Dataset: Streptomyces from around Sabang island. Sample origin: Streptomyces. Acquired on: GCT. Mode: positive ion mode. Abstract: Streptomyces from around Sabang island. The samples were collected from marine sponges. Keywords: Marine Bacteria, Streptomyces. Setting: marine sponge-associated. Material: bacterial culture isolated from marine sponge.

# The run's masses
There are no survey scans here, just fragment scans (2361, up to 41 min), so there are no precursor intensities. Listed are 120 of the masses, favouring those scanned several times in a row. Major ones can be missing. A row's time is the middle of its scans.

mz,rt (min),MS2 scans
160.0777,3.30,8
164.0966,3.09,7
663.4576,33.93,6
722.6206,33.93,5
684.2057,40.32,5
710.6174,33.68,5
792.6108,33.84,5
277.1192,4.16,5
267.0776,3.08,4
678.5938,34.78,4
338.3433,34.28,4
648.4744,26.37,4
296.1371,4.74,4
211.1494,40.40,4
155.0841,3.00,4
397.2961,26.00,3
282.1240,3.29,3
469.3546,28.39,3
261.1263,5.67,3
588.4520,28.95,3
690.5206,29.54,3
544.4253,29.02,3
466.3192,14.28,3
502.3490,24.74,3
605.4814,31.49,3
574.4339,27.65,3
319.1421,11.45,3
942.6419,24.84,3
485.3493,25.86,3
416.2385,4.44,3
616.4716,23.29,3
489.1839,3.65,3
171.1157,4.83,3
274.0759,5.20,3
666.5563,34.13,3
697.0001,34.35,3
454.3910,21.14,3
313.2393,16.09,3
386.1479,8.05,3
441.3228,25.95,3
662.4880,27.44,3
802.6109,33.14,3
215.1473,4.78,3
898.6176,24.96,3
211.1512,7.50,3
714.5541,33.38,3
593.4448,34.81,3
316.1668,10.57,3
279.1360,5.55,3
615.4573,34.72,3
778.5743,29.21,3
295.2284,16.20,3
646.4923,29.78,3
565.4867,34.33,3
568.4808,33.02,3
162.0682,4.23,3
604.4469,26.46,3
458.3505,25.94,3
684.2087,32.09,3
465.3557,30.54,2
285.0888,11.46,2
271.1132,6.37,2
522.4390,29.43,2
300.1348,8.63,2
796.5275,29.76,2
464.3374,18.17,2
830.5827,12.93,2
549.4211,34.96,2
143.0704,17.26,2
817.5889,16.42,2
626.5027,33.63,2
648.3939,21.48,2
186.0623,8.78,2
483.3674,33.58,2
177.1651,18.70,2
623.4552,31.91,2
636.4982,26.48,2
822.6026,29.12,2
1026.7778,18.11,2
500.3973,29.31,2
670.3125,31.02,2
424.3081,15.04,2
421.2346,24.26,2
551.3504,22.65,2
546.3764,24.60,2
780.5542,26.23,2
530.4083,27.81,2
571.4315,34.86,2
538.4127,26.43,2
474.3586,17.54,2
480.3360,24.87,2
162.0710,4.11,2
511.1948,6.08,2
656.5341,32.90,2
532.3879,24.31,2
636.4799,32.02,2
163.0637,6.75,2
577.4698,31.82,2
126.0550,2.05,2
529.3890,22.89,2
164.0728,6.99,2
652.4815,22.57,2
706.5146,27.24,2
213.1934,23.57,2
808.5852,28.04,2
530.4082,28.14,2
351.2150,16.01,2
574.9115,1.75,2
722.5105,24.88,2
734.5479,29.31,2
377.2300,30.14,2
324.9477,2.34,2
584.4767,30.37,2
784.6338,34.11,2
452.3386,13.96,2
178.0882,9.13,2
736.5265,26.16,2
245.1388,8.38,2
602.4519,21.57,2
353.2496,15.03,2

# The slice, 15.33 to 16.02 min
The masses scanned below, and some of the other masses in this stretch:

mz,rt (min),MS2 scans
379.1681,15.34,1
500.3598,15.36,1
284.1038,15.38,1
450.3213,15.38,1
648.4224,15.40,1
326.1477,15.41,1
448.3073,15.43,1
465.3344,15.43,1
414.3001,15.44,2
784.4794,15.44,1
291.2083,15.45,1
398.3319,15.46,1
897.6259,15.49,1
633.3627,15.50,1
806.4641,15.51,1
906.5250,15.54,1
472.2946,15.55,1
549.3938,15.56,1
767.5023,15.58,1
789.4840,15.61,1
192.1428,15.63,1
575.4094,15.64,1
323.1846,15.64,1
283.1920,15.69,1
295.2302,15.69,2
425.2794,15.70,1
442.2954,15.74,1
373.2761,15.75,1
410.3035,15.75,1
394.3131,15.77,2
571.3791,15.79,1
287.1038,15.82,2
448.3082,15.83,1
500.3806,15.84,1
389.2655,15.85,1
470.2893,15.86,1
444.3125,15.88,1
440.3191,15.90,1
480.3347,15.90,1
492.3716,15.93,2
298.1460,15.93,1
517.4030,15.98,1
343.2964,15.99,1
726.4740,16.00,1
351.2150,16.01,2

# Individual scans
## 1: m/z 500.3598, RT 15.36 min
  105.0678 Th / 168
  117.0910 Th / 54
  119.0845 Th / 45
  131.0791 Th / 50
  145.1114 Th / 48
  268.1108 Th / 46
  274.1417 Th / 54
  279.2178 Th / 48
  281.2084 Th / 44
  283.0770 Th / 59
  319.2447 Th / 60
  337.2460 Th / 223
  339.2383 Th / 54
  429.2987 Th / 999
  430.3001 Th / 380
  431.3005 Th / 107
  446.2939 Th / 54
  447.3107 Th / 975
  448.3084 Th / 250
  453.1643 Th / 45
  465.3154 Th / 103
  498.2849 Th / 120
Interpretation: Composition C27H50NO7+; not identified further.
Peak assignments:
117.0910 C6H13O2+
279.2178 C14H31O5+
339.2383 C16H35O7+
429.2987 C27H41O4+
447.3107 C27H43O5+ (loss of 2 H2O + NH3)
448.3084 C26H42NO5+

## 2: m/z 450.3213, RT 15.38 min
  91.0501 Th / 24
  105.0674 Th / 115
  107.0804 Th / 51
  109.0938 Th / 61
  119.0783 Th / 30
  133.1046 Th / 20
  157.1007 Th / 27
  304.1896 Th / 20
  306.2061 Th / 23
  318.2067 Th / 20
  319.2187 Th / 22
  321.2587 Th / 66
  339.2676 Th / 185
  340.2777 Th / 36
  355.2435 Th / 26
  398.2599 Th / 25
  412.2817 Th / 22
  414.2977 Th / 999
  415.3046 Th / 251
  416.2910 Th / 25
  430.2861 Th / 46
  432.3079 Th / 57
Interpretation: Candidate ion formulas, none certain: C24H45NNaO5+ 0.08. Mass differences fit 2 H2O to 414.2977.

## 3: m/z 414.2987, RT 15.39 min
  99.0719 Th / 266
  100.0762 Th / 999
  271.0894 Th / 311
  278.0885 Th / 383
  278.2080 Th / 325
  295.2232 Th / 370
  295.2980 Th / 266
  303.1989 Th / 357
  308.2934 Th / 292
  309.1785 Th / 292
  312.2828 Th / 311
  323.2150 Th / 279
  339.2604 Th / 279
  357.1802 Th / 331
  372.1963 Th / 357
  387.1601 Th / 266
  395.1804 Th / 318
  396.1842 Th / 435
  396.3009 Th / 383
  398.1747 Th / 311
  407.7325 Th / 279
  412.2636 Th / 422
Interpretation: No annotation.

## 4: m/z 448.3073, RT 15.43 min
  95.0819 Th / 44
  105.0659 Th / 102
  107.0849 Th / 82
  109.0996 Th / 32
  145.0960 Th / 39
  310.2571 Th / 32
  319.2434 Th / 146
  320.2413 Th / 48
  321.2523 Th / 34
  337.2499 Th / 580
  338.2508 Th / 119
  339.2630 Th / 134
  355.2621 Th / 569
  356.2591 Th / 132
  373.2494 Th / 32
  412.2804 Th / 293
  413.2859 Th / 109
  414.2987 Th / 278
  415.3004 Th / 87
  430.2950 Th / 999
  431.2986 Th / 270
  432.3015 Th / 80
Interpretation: Composition C26H42NO5+; not identified further. This ion alone may not settle the call.

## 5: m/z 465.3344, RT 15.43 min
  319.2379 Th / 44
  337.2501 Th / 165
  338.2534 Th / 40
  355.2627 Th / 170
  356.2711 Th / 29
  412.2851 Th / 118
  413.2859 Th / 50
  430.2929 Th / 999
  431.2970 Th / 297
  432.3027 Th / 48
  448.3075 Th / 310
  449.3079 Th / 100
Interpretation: Ion C26H45N2O5+, likely [M+NH4]+ of C26H41NO5; structure open.

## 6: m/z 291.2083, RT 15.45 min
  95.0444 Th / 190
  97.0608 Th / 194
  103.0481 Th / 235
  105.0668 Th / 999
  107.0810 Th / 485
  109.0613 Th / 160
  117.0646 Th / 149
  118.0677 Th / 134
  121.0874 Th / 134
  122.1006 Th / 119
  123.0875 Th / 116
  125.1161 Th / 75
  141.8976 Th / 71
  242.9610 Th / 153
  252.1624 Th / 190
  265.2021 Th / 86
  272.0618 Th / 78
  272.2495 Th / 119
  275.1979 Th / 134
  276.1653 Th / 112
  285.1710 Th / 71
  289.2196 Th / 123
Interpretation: Ion formula probably C17H27N2O2+.

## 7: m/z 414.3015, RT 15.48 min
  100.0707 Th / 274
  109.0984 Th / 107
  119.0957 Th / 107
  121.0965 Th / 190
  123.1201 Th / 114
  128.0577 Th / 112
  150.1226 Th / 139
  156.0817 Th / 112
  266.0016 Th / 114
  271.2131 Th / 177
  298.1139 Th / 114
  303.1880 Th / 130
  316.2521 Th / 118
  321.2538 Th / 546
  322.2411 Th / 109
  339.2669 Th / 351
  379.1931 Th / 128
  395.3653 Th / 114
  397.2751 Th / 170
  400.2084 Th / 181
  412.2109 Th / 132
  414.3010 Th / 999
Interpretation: Ion formula probably C26H40NO3+. Some main peaks are unassigned, so the spectrum may be mixed.

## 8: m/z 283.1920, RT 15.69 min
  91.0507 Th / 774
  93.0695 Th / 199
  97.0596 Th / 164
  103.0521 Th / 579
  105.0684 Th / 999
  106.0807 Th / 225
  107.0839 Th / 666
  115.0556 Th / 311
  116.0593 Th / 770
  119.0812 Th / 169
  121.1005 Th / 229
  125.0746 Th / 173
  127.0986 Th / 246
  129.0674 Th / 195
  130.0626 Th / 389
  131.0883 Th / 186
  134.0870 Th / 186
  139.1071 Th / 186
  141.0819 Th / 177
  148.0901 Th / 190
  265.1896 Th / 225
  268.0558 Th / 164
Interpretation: Ion formula probably C16H27O4+. Some main peaks are unassigned, so the spectrum may be mixed.

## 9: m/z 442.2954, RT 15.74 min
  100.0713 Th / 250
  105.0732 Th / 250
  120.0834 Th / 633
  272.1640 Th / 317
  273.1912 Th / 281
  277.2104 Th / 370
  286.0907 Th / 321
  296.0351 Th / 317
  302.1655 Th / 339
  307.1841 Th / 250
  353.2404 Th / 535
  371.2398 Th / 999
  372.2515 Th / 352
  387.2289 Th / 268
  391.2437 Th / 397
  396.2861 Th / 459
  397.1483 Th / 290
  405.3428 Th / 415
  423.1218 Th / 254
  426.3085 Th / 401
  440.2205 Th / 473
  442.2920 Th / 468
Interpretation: Unknown.

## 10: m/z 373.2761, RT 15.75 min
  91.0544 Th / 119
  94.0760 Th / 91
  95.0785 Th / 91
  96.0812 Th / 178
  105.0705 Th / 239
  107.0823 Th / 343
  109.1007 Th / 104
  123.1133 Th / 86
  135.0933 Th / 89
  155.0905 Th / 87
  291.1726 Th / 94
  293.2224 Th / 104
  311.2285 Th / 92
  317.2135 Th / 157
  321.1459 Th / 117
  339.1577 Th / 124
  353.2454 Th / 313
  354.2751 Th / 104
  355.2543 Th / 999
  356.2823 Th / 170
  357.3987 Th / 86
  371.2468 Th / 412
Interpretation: Ion formula probably C24H37O3+. Some main peaks are unassigned, so the spectrum may be mixed.

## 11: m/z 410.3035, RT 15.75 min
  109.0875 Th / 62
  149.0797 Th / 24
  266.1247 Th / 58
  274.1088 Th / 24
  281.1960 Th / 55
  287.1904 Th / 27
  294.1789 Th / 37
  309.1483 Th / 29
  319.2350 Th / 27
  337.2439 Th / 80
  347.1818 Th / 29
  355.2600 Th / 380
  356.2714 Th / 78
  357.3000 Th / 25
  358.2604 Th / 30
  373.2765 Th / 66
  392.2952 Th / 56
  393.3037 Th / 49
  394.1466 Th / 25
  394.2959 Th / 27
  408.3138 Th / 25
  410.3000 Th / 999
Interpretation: Candidate ion formulas, none certain: C20H45NO5P+ 0.26. Mass differences fit 3 H2O to 356.2714.

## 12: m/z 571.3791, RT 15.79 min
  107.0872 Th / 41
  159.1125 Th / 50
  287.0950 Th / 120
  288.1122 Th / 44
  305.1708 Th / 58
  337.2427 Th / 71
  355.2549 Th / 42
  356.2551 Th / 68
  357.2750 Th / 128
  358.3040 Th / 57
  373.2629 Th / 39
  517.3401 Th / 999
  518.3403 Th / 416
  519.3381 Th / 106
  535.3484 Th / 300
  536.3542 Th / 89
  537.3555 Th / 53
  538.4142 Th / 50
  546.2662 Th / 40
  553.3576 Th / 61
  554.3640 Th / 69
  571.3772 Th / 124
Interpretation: Ion formula probably C33H51N2O6+. Class: Steroids and steroid derivatives.
Peak assignments:
159.1125 C7H15N2O2+
287.0950 C19H13NO2+•
305.1708 C13H25N2O6+
357.2750 C19H37N2O4+
518.3403 C29H46N2O6+•
519.3381 C33H45NO4+•
571.3772 C33H51N2O6+ (precursor)
Chance of each structure for C33H50N2O6 [M+H]+:
COc1ccc(NC(C)=O)cc1NC(=O)CCC(C)C1CCC2C3C(O)CC4CC(O)CCC4(C)C3CC(O)C12C (38%)
COc1ccc(OC)c(C=NNC(=O)CCC(C)C2CCC3C4C(O)CC5CC(O)CCC5(C)C4CC(O)C23C)c1 (7%)
COc1cccc(C=NNC(=O)CCC(C)C2CCC3C4C(O)CC5CC(O)CCC5(C)C4CC(O)C23C)c1OC (5%)
not listed (50%)

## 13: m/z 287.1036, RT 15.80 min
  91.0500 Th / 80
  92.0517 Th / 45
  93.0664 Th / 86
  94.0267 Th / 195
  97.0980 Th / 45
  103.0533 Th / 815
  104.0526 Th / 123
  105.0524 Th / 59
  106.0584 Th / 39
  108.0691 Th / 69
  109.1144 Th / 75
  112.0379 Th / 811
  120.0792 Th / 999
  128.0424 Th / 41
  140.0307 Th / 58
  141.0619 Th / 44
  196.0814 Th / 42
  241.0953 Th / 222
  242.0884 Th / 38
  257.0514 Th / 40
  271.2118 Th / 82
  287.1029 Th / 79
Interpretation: Ion formula probably C15H15N2O4+.

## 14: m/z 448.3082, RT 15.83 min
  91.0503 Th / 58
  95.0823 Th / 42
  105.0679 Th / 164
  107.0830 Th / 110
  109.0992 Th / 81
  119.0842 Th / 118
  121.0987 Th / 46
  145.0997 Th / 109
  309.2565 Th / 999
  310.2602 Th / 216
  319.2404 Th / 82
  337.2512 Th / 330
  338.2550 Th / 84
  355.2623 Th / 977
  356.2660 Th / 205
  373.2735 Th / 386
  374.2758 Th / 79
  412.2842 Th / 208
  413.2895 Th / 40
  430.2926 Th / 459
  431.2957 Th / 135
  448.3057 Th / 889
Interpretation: Mass differences fit 2 H2O to 412.2842, C2H5NO2 to 373.2735.

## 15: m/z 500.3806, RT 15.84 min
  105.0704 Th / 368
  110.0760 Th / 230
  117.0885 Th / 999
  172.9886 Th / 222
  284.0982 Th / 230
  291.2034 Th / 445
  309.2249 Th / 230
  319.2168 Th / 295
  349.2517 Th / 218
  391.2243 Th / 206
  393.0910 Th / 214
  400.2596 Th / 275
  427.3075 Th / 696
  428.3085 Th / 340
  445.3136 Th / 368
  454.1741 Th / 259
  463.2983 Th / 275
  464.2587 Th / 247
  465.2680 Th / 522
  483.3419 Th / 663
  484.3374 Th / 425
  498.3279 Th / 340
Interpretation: Low-mass fragments fit 105.0704 C8H9+.

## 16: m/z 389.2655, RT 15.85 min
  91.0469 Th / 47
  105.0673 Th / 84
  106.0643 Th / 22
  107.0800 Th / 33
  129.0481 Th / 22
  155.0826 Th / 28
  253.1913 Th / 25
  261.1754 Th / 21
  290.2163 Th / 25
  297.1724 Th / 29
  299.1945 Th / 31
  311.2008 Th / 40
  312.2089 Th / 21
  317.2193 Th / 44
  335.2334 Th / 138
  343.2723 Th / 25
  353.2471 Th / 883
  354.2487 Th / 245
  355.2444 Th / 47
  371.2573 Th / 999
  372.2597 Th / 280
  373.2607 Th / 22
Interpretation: Candidate ion formulas, none certain: C19H37N2O6+ 0.67. The first would be C19H36N2O6 as [M+H]+. Assuming C19H37N2O6+: assigned ions: 371.2573 C19H35N2O5+, 353.2471 C19H33N2O4+, 335.2334 C19H31N2O3+, 105.0673 C3H9N2O2+. Mass differences fit 3 H2O to 335.2334.

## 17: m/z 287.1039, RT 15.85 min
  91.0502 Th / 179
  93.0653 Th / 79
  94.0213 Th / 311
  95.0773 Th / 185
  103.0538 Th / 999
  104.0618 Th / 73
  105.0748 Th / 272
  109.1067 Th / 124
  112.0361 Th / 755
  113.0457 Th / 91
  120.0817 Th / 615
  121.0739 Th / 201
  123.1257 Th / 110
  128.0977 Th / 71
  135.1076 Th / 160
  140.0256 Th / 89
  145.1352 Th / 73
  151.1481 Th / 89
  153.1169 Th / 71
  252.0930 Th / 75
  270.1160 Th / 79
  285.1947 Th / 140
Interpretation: Ion formula probably C15H15N2O4+.

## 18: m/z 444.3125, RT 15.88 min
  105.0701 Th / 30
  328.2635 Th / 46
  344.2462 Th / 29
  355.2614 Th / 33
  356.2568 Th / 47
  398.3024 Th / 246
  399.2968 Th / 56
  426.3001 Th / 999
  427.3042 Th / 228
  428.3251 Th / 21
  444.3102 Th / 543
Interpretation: Candidate ion formulas, none certain: C25H43NNaO4+ 0.81. The first would be C25H43NO4 as [M+Na]+. Assuming C25H43NNaO4+: peaks explained: 426.3001 C25H41NNaO3+, 398.3024 C24H41NNaO2+. Mass differences fit H2O to 426.3001.

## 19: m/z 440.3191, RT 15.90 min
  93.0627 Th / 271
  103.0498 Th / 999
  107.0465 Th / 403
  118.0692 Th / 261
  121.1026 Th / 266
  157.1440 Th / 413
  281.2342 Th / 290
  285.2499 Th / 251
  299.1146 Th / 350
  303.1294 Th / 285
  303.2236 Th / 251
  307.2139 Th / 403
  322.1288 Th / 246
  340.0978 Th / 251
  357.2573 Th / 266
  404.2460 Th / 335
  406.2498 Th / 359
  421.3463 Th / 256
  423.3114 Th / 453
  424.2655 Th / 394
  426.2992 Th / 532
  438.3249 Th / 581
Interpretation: Ion formula probably C28H42NO3+.

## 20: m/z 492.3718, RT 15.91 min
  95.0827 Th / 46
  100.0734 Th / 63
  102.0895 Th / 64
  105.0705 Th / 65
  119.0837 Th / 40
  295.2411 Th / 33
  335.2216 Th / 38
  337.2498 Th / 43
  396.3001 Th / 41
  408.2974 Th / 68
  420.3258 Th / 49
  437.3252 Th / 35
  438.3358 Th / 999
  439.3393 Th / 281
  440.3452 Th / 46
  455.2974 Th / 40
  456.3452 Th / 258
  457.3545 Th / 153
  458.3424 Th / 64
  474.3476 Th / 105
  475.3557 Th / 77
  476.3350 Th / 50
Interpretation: Ion C29H50NO5+, likely [M+H]+ of C29H49NO5; structure open.
Peak assignments:
105.0705 C8H9+
420.3258 C29H42NO+
438.3358 C29H44NO2+ (loss of 3 H2O)
456.3452 C29H46NO3+ (loss of 2 H2O)
457.3545 C29H47NO3+•
476.3350 C28H46NO5+ (loss of CH4)

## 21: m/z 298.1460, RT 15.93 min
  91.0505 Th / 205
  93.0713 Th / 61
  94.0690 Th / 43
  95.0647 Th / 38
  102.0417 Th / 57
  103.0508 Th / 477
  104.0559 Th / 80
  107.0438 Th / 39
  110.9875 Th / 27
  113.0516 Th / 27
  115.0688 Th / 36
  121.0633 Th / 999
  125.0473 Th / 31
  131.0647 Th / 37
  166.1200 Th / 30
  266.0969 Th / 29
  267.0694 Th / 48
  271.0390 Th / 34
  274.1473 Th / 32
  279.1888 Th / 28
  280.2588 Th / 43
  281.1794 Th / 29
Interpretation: Ion formula probably C18H20NO3+. Some main peaks are unassigned, so the spectrum may be mixed.

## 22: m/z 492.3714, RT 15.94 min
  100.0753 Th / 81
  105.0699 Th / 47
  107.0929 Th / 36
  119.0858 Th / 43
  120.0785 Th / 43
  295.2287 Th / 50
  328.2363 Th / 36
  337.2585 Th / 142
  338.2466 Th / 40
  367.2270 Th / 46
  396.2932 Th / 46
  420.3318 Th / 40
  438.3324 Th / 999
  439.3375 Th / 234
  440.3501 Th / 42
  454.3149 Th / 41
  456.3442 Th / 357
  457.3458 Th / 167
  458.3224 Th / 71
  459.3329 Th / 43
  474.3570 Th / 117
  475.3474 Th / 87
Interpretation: Tentatively CC(CCC(=O)OC1CCNCC1)C1CCC2C3C(O)CC4CC(O)CCC4(C)C3CC(O)C12C (C29H49NO5, [M+H]+). Class: Steroids and steroid derivatives.
Peak assignments:
100.0753 C5H10NO+
105.0699 C8H9+
119.0858 C9H11+
295.2287 C18H31O3+
396.2932 C26H38NO2+
438.3324 C26H46O5+•
474.3570 C29H48NO4+ (loss of H2O)
Chance of each structure for C29H49NO5 [M+H]+:
CC(CCC(=O)OC1CCNCC1)C1CCC2C3C(O)CC4CC(O)CCC4(C)C3CC(O)C12C (50%)
CC(CCC(=O)N1CCC(O)CC1)C1CCC2C3C(O)CC4CC(O)CCC4(C)C3CC(O)C12C (5%)
CC(CCC(=O)OCC1CCCN1)C1CCC2C3C(O)CC4CC(O)CCC4(C)C3CC(O)C12C (4%)
not listed (41%)

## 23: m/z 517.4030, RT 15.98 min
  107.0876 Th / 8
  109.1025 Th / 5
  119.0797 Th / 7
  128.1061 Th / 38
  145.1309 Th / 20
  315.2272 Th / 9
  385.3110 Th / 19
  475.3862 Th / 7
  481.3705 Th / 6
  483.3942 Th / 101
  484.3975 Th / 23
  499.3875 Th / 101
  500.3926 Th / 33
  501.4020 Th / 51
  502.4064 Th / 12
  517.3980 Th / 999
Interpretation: Ion formula probably C31H53N2O4+.

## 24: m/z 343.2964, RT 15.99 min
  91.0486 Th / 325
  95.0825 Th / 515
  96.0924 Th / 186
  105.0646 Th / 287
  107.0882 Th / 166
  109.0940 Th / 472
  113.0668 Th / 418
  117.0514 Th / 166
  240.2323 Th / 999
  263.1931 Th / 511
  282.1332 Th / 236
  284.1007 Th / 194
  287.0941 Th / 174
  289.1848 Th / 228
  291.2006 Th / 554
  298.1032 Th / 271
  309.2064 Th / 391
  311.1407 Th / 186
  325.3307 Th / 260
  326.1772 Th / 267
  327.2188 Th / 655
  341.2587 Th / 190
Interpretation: Ion formula probably C19H39N2O3+. Some main peaks are unassigned, so the spectrum may be mixed.

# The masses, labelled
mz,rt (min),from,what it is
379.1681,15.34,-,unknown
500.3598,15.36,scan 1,C27H50NO7+
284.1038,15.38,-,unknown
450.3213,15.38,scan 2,unknown
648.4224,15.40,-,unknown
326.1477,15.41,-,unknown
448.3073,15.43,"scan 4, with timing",probably [M+H]+ of the molecule that gives 465.3344 (C26H41NO5)
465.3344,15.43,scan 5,probably C26H41NO5 [M+NH4]+
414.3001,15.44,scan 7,tentatively C26H40NO3+ (the spectrum may be mixed)
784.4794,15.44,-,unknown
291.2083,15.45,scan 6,tentatively C17H27N2O2+
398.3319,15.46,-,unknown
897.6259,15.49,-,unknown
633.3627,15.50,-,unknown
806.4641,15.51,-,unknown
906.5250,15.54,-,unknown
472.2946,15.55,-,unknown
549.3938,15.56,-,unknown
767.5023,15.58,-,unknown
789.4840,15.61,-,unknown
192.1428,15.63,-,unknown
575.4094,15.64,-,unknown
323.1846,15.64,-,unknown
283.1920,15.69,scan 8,tentatively C16H27O4+ (the spectrum may be mixed)
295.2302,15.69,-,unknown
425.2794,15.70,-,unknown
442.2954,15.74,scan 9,unknown
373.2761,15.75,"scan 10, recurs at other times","tentatively C24H37O3+ (the spectrum may be mixed) (perhaps background, or a peak's tail)"
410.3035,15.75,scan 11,unknown
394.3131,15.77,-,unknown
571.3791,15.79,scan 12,tentatively C33H51N2O6+
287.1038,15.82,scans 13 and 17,tentatively C15H15N2O4+
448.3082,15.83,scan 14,unknown
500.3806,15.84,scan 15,unknown
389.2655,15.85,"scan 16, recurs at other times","unknown (perhaps background, or a peak's tail)"
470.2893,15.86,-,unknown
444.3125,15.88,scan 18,unknown
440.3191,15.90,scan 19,tentatively C28H42NO3+
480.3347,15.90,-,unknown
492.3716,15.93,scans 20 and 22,"tentatively CC(CCC(=O)OC1CCNCC1)C1CCC2C3C(O)CC4CC(O)CCC4(C)C3CC(O)C12C, C29H49NO5 [M+H]+"
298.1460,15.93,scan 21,tentatively C18H20NO3+ (the spectrum may be mixed)
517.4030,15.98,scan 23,tentatively C31H53N2O4+
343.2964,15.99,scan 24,tentatively C19H39N2O3+ (the spectrum may be mixed)
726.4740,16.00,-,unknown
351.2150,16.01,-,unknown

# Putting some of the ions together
- At 15.43 min, 2 masses probably come from one molecule, C26H41NO5: 465.3344 [M+NH4]+ and 448.3073 [M+H]+.